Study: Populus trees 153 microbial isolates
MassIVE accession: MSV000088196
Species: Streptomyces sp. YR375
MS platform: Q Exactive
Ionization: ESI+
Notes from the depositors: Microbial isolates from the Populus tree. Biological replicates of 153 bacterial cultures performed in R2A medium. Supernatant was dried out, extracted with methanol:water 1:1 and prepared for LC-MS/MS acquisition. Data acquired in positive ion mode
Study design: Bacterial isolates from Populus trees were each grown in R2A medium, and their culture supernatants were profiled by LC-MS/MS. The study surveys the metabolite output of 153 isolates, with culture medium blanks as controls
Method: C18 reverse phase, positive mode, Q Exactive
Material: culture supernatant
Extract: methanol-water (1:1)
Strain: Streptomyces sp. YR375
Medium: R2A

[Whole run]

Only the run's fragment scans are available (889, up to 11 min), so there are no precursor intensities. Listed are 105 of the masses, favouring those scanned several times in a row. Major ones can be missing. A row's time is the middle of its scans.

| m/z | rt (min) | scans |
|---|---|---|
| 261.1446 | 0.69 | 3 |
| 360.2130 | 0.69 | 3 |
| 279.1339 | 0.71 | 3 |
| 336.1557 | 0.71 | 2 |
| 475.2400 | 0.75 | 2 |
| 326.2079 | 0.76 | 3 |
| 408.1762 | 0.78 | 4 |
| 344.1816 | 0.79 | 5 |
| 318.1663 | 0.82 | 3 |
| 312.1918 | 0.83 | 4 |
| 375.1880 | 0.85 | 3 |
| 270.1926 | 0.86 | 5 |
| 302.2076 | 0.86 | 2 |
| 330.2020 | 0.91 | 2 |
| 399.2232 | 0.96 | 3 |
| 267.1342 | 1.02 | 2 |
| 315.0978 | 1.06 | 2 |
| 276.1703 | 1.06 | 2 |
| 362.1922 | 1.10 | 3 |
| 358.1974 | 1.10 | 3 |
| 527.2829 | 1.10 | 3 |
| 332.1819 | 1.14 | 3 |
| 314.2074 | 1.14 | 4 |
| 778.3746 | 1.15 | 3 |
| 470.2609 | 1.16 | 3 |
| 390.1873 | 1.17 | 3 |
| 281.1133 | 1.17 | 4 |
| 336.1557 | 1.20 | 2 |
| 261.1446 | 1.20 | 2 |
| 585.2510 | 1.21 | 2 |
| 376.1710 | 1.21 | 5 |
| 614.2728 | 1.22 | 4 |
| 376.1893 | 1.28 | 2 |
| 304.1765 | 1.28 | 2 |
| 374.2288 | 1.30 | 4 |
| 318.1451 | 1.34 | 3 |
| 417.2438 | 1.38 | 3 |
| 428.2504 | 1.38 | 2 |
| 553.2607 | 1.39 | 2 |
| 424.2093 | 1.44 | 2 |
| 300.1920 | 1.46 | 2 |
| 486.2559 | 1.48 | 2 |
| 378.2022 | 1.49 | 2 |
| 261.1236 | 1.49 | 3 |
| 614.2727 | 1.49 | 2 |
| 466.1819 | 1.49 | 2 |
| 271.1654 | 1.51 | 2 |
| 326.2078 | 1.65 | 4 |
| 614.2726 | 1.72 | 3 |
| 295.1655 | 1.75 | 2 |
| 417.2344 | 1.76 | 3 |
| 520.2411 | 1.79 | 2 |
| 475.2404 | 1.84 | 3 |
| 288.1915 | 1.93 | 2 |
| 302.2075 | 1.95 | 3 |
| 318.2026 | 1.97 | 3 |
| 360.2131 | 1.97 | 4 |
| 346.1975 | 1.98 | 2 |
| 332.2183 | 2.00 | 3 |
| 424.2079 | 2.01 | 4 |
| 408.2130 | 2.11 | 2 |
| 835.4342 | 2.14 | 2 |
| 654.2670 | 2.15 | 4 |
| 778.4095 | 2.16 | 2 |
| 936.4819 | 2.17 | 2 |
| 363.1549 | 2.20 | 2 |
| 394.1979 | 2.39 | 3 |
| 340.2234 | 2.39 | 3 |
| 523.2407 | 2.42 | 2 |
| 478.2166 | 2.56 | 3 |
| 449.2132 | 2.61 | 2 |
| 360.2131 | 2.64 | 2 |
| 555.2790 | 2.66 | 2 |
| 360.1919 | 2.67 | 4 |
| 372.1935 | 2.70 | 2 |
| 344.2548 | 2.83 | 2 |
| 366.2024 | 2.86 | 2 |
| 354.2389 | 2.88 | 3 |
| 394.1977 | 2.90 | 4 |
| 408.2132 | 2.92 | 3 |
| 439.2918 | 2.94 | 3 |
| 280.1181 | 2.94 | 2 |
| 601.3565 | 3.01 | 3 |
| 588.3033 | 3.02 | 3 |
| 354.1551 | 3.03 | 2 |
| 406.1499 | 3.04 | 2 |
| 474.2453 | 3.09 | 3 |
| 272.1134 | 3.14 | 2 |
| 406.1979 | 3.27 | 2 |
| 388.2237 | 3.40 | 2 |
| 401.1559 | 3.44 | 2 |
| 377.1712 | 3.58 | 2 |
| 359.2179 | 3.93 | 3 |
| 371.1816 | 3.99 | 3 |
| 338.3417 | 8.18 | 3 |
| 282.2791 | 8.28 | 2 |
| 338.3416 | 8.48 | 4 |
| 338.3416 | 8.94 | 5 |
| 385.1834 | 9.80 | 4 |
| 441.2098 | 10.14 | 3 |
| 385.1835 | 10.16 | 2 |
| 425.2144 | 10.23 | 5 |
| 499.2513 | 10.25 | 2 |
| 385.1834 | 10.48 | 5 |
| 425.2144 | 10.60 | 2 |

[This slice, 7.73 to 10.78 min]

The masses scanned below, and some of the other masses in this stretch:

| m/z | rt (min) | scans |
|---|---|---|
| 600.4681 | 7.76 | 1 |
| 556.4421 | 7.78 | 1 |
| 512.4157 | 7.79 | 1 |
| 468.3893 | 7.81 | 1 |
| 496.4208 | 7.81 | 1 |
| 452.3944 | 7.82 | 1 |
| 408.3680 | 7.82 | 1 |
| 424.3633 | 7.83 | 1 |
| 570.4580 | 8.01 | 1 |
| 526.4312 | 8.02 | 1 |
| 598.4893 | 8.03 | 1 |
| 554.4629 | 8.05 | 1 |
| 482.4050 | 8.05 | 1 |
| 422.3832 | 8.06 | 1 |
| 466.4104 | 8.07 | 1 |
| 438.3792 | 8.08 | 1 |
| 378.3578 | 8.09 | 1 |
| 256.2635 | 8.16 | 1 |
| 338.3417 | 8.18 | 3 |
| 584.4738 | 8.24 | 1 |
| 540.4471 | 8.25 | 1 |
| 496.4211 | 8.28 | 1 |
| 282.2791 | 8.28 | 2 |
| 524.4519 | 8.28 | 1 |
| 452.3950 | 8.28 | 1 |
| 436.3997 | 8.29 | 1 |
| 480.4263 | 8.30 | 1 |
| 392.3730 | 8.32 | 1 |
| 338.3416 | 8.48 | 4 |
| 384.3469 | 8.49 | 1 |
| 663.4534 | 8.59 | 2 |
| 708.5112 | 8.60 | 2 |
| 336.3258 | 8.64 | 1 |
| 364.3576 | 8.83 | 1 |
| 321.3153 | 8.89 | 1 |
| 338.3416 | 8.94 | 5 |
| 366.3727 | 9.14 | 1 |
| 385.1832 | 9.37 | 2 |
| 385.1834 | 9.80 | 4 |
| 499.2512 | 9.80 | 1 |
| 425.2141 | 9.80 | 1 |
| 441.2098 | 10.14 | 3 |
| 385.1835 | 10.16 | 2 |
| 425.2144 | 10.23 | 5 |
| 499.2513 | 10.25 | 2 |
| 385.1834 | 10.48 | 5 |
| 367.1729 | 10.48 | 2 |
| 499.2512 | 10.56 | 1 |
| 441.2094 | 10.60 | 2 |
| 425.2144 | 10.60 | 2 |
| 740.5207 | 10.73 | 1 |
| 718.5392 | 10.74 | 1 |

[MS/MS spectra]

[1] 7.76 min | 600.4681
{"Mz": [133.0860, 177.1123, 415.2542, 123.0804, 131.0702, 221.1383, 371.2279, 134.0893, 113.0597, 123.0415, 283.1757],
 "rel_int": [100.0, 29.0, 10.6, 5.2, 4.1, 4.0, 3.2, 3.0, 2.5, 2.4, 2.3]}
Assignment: [M+NH4]+ of C30H62O10; probably Polidocanol, CCCCCCCCCCCCOCCOCCOCCOCCOCCOCCOCCOCCOCCO or a near isomer.
Fragment ions: 123.0804 C8H11O+; 131.0702 C6H11O3+; 133.0860 C6H13O3+; 177.1123 C8H17O4+; 415.2542 C18H39O10+ loss of C12H27N

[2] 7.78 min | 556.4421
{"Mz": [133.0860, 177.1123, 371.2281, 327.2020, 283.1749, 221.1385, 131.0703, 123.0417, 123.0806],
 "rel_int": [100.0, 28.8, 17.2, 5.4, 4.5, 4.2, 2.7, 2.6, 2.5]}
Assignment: [M+NH4]+ of C28H58O9; a weak lead is Octaethylene glycol monododecyl ether, CCCCCCCCCCCCOCCOCCOCCOCCOCCOCCOCCOCCO or something close to it.
Fragment ions: 133.0860 C6H13O3+; 177.1123 C8H17O4+; 221.1385 C10H21O5+; 283.1749 C12H27O7+; 327.2020 C14H31O8+; 371.2281 C16H35O9+ loss of C12H27N

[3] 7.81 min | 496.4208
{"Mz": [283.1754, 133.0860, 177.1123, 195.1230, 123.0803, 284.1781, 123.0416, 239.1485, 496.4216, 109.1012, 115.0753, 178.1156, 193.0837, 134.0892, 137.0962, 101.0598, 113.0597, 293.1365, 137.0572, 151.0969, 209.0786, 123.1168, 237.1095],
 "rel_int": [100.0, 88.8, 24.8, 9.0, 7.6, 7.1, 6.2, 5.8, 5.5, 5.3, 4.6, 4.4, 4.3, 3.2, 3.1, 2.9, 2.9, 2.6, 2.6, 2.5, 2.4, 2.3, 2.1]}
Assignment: [M+NH4]+ of C26H54O7; a weak lead is 3,6,9,12,15,18-Hexaoxadotriacontan-1-ol, CCCCCCCCCCCCCCOCCOCCOCCOCCOCCOCCO or something close to it.
Chance of each structure for C26H54O7 [M+NH4]+: 3,6,9,12,15,18-Hexaoxadotriacontan-1-ol, CCCCCCCCCCCCCCOCCOCCOCCOCCOCCOCCO (43%); CCCCCCCCCCCCC(C)OCCOCCOCCOCCOCCOCCO (in silico) (7%); other (50%)
Fragment ions: 109.1012 C8H13+; 115.0753 C6H11O2+; 123.0803 C8H11O+; 195.1230 C8H19O5+; 239.1485 C10H23O6+; 283.1754 C12H27O7+; 496.4216 C26H58NO7+ (precursor)

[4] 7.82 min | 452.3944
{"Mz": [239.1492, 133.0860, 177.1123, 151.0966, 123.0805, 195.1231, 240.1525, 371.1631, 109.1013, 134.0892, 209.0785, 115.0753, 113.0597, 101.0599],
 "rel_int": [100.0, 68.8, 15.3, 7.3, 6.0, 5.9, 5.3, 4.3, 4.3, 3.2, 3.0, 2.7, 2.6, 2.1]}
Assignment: Ion C24H54NO6+, likely [M+NH4]+ of C24H50O6; structure open.
Fragment ions: 109.1013 C8H13+; 123.0805 C8H11O+; 151.0966 C6H15O4+; 195.1231 C8H19O5+; 239.1492 C10H23O6+

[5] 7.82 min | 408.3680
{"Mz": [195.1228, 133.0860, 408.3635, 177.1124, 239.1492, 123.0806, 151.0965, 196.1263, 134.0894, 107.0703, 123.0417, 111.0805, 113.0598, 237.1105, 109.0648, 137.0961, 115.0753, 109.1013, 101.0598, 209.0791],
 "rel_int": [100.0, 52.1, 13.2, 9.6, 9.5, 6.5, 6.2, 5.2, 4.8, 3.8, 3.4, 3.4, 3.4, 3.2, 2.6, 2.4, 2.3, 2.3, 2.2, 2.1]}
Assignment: [M+NH4]+ of C22H46O5; a weak lead is 2-[2-[2-(2-tetradecoxyethoxy)ethoxy]ethoxy]ethanol, CCCCCCCCCCCCCCOCCOCCOCCOCCO or something close to it.
Fragment ions: 123.0806 C8H11O+; 151.0965 C6H15O4+; 195.1228 C8H19O5+

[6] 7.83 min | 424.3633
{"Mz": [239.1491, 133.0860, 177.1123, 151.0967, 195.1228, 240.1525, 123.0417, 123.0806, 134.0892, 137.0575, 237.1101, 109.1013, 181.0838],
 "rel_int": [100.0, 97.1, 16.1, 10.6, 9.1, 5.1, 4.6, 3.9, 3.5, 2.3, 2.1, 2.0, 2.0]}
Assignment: [M+NH4]+ of C22H46O6; probably Laureth-5, CCCCCCCCCCCCOCCOCCOCCOCCOCCO or a near isomer.
Chance of each structure for C22H46O6 [M+NH4]+: Laureth-5, CCCCCCCCCCCCOCCOCCOCCOCCOCCO (44%); CCCCCCCCCCC(C)OCCOCCOCCOCCOCCO (17%); CCCCCCCCCC(CC)OCCOCCOCCOCCOCCO (4%); CCCCCCCC(CCCC)OCCOCCOCCOCCOCCO (3%); other (32%)
Fragment ions: 151.0967 C6H15O4+; 195.1228 C8H19O5+; 239.1491 C10H23O6+ loss of C12H27N

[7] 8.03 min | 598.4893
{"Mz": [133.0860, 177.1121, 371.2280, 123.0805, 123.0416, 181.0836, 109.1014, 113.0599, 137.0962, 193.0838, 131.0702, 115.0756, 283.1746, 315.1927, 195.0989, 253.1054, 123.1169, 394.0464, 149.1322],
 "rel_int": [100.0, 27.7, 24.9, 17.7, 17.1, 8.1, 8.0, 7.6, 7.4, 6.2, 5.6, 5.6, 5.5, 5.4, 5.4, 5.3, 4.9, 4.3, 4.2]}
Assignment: Tentative composition C31H68NO9+.
Chance of each structure for C31H64O9 [M+NH4]+: CCCCCCCCCCCCCCCOCCOCCOCCOCCOCCOCCOCCOCCO (35%); other (65%)
Fragment ions: 109.1014 C8H13+; 113.0599 C6H9O2+; 115.0756 C6H11O2+; 123.0805 C8H11O+; 123.1169 C9H15+; 131.0702 C6H11O3+; 137.0962 C9H13O+; 149.1322 C11H17+; 283.1746 C12H27O7+; 371.2280 C16H35O9+

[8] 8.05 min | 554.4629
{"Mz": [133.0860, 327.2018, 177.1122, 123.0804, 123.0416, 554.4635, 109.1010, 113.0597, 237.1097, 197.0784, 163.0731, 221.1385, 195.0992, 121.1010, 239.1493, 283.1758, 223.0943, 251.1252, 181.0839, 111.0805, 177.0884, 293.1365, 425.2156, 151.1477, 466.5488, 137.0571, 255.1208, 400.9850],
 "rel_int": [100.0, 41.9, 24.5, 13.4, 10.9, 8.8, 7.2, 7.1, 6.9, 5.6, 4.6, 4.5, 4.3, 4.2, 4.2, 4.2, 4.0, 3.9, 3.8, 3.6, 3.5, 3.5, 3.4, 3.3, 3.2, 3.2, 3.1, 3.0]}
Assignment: Fragments with one fitting formula: 133.0860 C6H13O3+, 123.0804 C8H11O+, 113.0597 C6H9O2+, 109.1010 C8H13+. No confident formula. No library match.

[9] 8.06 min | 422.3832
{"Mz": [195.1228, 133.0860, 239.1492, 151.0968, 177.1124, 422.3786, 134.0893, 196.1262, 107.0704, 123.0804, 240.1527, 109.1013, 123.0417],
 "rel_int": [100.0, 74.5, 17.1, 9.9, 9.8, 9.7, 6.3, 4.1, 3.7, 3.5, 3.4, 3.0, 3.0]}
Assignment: Ion C23H52NO5+, likely [M+NH4]+ of C23H48O5; structure open. Likely class: Organooxygen compounds.
Chance of each structure for C23H48O5 [M+NH4]+: 2-[2-[2-(2-pentadecoxyethoxy)ethoxy]ethoxy]ethanol, CCCCCCCCCCCCCCCOCCOCCOCCOCCO (48%); other (52%)
Fragment ions: 151.0968 C6H15O4+; 195.1228 C8H19O5+

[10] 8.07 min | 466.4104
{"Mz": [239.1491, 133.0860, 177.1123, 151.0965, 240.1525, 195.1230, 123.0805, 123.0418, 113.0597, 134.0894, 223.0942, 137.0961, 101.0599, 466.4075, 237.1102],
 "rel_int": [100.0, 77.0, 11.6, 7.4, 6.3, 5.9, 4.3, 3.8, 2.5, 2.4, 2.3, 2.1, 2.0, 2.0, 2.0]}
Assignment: Tentative composition C25H56NO6+.
Chance of each structure for C25H52O6 [M+NH4]+: CCCCCCCCCCCCCCCOCCOCCOCCOCCOCCO (22%); CCCCCCCCCCCCCC(C)OCCOCCOCCOCCOCCO (in silico) (3%); other (75%)
Fragment ions: 123.0805 C8H11O+; 151.0965 C6H15O4+; 195.1230 C8H19O5+; 239.1491 C10H23O6+; 466.4075 C25H56NO6+ (precursor)

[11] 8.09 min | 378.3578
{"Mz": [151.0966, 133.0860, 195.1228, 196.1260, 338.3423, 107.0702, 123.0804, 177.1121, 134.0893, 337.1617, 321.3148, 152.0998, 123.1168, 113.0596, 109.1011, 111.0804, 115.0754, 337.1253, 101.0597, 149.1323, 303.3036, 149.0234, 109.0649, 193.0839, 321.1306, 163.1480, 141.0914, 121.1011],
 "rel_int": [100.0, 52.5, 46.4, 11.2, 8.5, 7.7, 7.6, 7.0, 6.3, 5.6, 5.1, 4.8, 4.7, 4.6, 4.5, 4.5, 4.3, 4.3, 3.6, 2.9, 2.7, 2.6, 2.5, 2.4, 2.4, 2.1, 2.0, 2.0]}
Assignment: [M+NH4]+ of C21H44O4; a weak lead is 2-[2-(2-pentadecoxyethoxy)ethoxy]ethanol, CCCCCCCCCCCCCCCOCCOCCOCCO or something close to it.
Fragment ions: 107.0702 C4H11O3+; 109.1011 C8H13+; 111.0804 C7H11O+; 113.0596 C6H9O2+; 115.0754 C6H11O2+; 123.0804 C8H11O+; 123.1168 C9H15+; 151.0966 C6H15O4+

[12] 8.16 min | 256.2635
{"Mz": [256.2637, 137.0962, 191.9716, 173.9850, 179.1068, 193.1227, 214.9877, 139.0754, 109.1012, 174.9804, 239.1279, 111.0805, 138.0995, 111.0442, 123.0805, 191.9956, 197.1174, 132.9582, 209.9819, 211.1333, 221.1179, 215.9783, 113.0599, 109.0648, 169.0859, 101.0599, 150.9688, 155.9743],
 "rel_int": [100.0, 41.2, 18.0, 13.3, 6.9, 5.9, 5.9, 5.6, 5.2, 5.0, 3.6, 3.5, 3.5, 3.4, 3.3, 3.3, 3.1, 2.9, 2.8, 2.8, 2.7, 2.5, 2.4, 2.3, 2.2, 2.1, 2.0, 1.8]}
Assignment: Tentative composition C16H34NO+. Possibly formed in the source.

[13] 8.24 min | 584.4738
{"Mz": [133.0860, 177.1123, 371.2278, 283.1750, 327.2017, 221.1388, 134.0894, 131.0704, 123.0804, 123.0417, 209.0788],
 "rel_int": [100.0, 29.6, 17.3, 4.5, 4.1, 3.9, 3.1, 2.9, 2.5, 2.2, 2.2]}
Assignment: Tentative composition C30H66NO9+.
Chance of each structure for C30H62O9 [M+NH4]+: CCCCCCCCCCCCCCOCCOCCOCCOCCOCCOCCOCCOCCO (47%); other (53%)
Fragment ions: 133.0860 C6H13O3+; 177.1123 C8H17O4+; 283.1750 C12H27O7+; 327.2017 C14H31O8+; 371.2278 C16H35O9+

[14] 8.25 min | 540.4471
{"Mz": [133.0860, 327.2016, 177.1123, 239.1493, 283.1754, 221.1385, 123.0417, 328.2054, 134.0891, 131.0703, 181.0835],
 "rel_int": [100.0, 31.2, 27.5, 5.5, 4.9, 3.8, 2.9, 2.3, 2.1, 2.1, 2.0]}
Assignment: [M+NH4]+ of C28H58O8; a weak lead is CCCCCCCCCCCCCCOCCOCCOCCOCCOCCOCCOCCO or something close to it.
Fragment ions: 239.1493 C10H23O6+; 283.1754 C12H27O7+; 327.2016 C14H31O8+

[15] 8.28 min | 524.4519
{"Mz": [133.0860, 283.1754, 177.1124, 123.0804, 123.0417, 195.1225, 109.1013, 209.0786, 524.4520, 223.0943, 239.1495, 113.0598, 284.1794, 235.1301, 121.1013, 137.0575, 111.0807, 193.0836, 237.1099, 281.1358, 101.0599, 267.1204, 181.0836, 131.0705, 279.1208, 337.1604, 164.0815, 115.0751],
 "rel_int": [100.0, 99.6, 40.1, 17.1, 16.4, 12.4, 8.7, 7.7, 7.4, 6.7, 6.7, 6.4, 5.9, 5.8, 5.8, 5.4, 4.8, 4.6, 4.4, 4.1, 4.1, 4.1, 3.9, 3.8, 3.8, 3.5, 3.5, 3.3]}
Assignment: Tentative composition C28H62NO7+.
Chance of each structure for C28H58O7 [M+NH4]+: CCCCCCCCCCCCCCCCOCCOCCOCCOCCOCCOCCO (37%); CCCCCCCCCCCCCCC(C)OCCOCCOCCOCCOCCOCCO (in silico) (3%); other (60%)
Fragment ions: 101.0599 C5H9O2+; 109.1013 C8H13+; 111.0807 C7H11O+; 113.0598 C6H9O2+; 121.1013 C9H13+; 123.0804 C8H11O+; 195.1225 C8H19O5+; 239.1495 C10H23O6+; 283.1754 C12H27O7+; 524.4520 C28H62NO7+ (precursor)

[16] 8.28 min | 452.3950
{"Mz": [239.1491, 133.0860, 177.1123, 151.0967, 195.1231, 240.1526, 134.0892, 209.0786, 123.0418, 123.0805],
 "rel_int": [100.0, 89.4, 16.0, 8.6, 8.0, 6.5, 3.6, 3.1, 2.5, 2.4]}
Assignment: Ion C24H54NO6+, likely [M+NH4]+ of C24H50O6; structure open.
Fragment ions: 151.0967 C6H15O4+; 195.1231 C8H19O5+; 239.1491 C10H23O6+

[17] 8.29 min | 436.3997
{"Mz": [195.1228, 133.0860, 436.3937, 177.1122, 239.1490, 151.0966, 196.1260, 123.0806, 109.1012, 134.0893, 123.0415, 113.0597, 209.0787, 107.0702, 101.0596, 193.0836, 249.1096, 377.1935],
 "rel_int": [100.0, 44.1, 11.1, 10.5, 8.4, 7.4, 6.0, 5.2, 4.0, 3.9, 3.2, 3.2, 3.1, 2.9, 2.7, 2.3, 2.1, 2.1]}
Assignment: [M+NH4]+ of C24H50O5; a weak lead is 2-[2-[2-(2-hexadecoxyethoxy)ethoxy]ethoxy]ethanol, CCCCCCCCCCCCCCCCOCCOCCOCCOCCO or something close to it.
Fragment ions: 109.1012 C8H13+; 123.0806 C8H11O+; 151.0966 C6H15O4+; 195.1228 C8H19O5+

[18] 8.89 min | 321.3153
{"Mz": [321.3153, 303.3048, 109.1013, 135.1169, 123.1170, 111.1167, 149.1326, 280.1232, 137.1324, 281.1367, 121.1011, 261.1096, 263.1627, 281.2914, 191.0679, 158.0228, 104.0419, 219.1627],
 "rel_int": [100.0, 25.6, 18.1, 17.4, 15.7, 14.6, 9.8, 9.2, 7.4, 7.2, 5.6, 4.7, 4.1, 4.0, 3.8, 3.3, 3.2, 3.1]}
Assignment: Ion formula C22H41O+; adduct and structure open.
Fragment ions: 109.1013 C8H13+; 111.1167 C8H15+; 121.1011 C9H13+; 123.1170 C9H15+ loss of C13H26O; 135.1169 C10H15+ loss of C12H26O; 137.1324 C10H17+ loss of C12H24O; 149.1326 C11H17+ loss of C11H24O; 303.3048 C22H39+ loss of H2O; 321.3153 C22H41O+ (precursor)

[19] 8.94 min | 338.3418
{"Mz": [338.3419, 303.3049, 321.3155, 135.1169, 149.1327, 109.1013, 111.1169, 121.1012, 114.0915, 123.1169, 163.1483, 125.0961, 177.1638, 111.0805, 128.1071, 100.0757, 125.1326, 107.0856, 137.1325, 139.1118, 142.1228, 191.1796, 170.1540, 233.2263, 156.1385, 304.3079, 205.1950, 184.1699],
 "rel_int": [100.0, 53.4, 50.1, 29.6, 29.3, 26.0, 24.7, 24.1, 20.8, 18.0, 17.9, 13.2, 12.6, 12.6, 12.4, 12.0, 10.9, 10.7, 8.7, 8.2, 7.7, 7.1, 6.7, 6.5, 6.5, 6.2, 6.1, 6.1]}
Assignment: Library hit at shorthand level: FA 22:1 amide | C22H43NO | [M+H]+.
Fragment ions: 109.1013 C8H13+; 111.1169 C8H15+; 114.0915 C6H12NO+; 121.1012 C9H13+; 123.1169 C9H15+; 125.1326 C9H17+; 128.1071 C7H14NO+; 135.1169 C10H15+; 137.1325 C10H17+; 139.1118 C9H15O+ loss of C13H29N; 142.1228 C8H16NO+ loss of C14H28; 149.1327 C11H17+; 156.1385 C9H18NO+ loss of C13H26; 163.1483 C12H19+; 170.1540 C10H20NO+ loss of C12H24; 177.1638 C13H21+; 184.1699 C11H22NO+ loss of C11H22; 303.3049 C22H39+ loss of H2O + NH3; 321.3155 C22H41O+ loss of NH3; 338.3419 C22H44NO+ (precursor)

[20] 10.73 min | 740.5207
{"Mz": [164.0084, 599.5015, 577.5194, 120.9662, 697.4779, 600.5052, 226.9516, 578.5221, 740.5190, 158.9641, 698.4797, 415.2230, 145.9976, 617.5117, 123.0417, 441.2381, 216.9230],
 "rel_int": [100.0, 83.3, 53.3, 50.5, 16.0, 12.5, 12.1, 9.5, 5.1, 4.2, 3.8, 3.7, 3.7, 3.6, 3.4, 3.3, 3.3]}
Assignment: Ion C39H76NNaO8P+, likely [M+Na]+ of C39H76NO8P; structure open.
Fragment ions: 164.0084 C2H8NNaO4P+; 577.5194 C37H69O4+ loss of C2H7NNaO4P; 599.5015 C37H68NaO4+ loss of C2H8NO4P; 697.4779 C37H71NaO8P+ loss of C2H5N; 740.5190 C39H76NNaO8P+ (precursor)

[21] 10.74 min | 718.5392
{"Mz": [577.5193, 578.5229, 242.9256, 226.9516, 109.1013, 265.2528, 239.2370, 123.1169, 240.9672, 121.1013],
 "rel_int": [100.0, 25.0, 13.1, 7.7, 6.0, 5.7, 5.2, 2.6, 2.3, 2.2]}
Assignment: Appears at about the same time as scan 20, and together they fit one molecule, C39H76NO8P, as [M+Na]+ there and [M+H]+ here. [M+H]+ of PE 34:1, C39H76NO8P (rule-based lipid annotation).
Fragment ions: 109.1013 C8H13+; 239.2370 C16H31O+; 265.2528 C18H33O+; 577.5193 C37H69O4+ loss of C2H8NO4P

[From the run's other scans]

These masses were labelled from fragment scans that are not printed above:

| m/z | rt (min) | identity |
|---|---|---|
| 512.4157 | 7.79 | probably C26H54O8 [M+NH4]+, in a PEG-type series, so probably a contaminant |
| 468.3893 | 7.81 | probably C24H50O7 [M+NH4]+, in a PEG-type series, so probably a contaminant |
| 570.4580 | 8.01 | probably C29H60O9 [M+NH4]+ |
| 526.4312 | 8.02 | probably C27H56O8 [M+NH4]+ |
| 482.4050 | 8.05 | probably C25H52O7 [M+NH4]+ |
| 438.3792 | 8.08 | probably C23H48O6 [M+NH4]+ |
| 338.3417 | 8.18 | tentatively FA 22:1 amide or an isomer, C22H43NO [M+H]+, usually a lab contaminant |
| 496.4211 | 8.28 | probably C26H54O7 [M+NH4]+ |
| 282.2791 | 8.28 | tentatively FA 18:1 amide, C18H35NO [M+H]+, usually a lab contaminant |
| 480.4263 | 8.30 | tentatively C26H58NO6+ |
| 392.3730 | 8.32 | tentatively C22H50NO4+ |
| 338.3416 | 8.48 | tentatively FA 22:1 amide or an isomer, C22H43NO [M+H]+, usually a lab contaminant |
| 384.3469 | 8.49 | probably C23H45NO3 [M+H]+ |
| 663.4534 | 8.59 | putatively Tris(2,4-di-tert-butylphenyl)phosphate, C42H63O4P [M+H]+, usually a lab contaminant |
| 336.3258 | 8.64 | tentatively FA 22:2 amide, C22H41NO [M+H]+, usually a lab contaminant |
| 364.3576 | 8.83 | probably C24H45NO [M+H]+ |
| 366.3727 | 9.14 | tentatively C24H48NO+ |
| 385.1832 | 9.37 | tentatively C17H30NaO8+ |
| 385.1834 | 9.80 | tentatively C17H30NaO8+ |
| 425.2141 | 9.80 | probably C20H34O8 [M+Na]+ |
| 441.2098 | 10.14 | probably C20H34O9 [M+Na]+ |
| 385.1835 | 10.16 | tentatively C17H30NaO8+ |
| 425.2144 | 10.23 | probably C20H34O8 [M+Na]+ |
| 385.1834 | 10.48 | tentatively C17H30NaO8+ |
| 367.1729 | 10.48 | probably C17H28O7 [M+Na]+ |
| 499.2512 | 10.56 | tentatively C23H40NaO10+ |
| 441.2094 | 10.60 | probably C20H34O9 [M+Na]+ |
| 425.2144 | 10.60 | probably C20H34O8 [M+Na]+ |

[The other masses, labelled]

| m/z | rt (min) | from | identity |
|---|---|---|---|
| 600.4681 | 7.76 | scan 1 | likely Polidocanol or an isomer, C30H62O10 [M+NH4]+, usually a lab contaminant |
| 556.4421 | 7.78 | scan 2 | tentatively Octaethylene glycol monododecyl ether or an isomer, C28H58O9 [M+NH4]+, usually a lab contaminant |
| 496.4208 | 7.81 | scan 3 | tentatively 3,6,9,12,15,18-Hexaoxadotriacontan-1-ol or an isomer, C26H54O7 [M+NH4]+, usually a lab contaminant |
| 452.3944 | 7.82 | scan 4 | probably C24H50O6 [M+NH4]+ |
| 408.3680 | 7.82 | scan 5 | tentatively 2-[2-[2-(2-tetradecoxyethoxy)ethoxy]ethoxy]ethanol or an isomer, C22H46O5 [M+NH4]+, usually a lab contaminant |
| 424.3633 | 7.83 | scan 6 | likely Laureth-5 or an isomer, C22H46O6 [M+NH4]+, usually a lab contaminant |
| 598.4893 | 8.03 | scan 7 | tentatively C31H68NO9+, in a PEG-type series, so probably a contaminant |
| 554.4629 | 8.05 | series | probably a PEG-type polymer or detergent, in a series with steps of C2H4O |
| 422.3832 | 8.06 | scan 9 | probably C23H48O5 [M+NH4]+, in a PEG-type series, so probably a contaminant |
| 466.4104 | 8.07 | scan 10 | tentatively C25H56NO6+, in a PEG-type series, so probably a contaminant |
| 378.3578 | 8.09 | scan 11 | tentatively 2-[2-(2-pentadecoxyethoxy)ethoxy]ethanol or an isomer, C21H44O4 [M+NH4]+, usually a lab contaminant |
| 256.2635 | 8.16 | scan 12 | tentatively C16H34NO+ |
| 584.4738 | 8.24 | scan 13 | tentatively C30H66NO9+ |
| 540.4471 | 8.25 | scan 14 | tentatively CCCCCCCCCCCCCCOCCOCCOCCOCCOCCOCCOCCO or an isomer, C28H58O8 [M+NH4]+, usually a lab contaminant |
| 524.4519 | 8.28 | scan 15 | tentatively C28H62NO7+ |
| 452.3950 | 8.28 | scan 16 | probably C24H50O6 [M+NH4]+ |
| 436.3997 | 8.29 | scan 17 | tentatively 2-[2-[2-(2-hexadecoxyethoxy)ethoxy]ethoxy]ethanol or an isomer, C24H50O5 [M+NH4]+, usually a lab contaminant |
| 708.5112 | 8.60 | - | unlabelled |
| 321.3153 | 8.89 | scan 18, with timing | probably [M+H-NH3]+ of the molecule that gives 338.3416 (putatively FA 22:1 amide), usually a lab contaminant |
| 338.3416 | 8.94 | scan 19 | putatively FA 22:1 amide, C22H43NO [M+H]+, usually a lab contaminant |
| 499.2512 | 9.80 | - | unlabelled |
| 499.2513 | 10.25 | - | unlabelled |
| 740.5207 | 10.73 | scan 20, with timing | probably [M+Na]+ of the molecule that gives 718.5392 (PE 34:1) |
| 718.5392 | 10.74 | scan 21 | PE 34:1, C39H76NO8P [M+H]+ |

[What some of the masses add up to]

- At 8.94 min, 2 masses probably come from one molecule, putatively FA 22:1 amide (C22H43NO), usually a lab contaminant: 338.3416 [M+H]+ and 321.3153 [M+H-NH3]+.
- At 10.74 min, 2 masses probably come from one molecule, PE 34:1 (C39H76NO8P): 718.5392 [M+H]+ and 740.5207 [M+Na]+.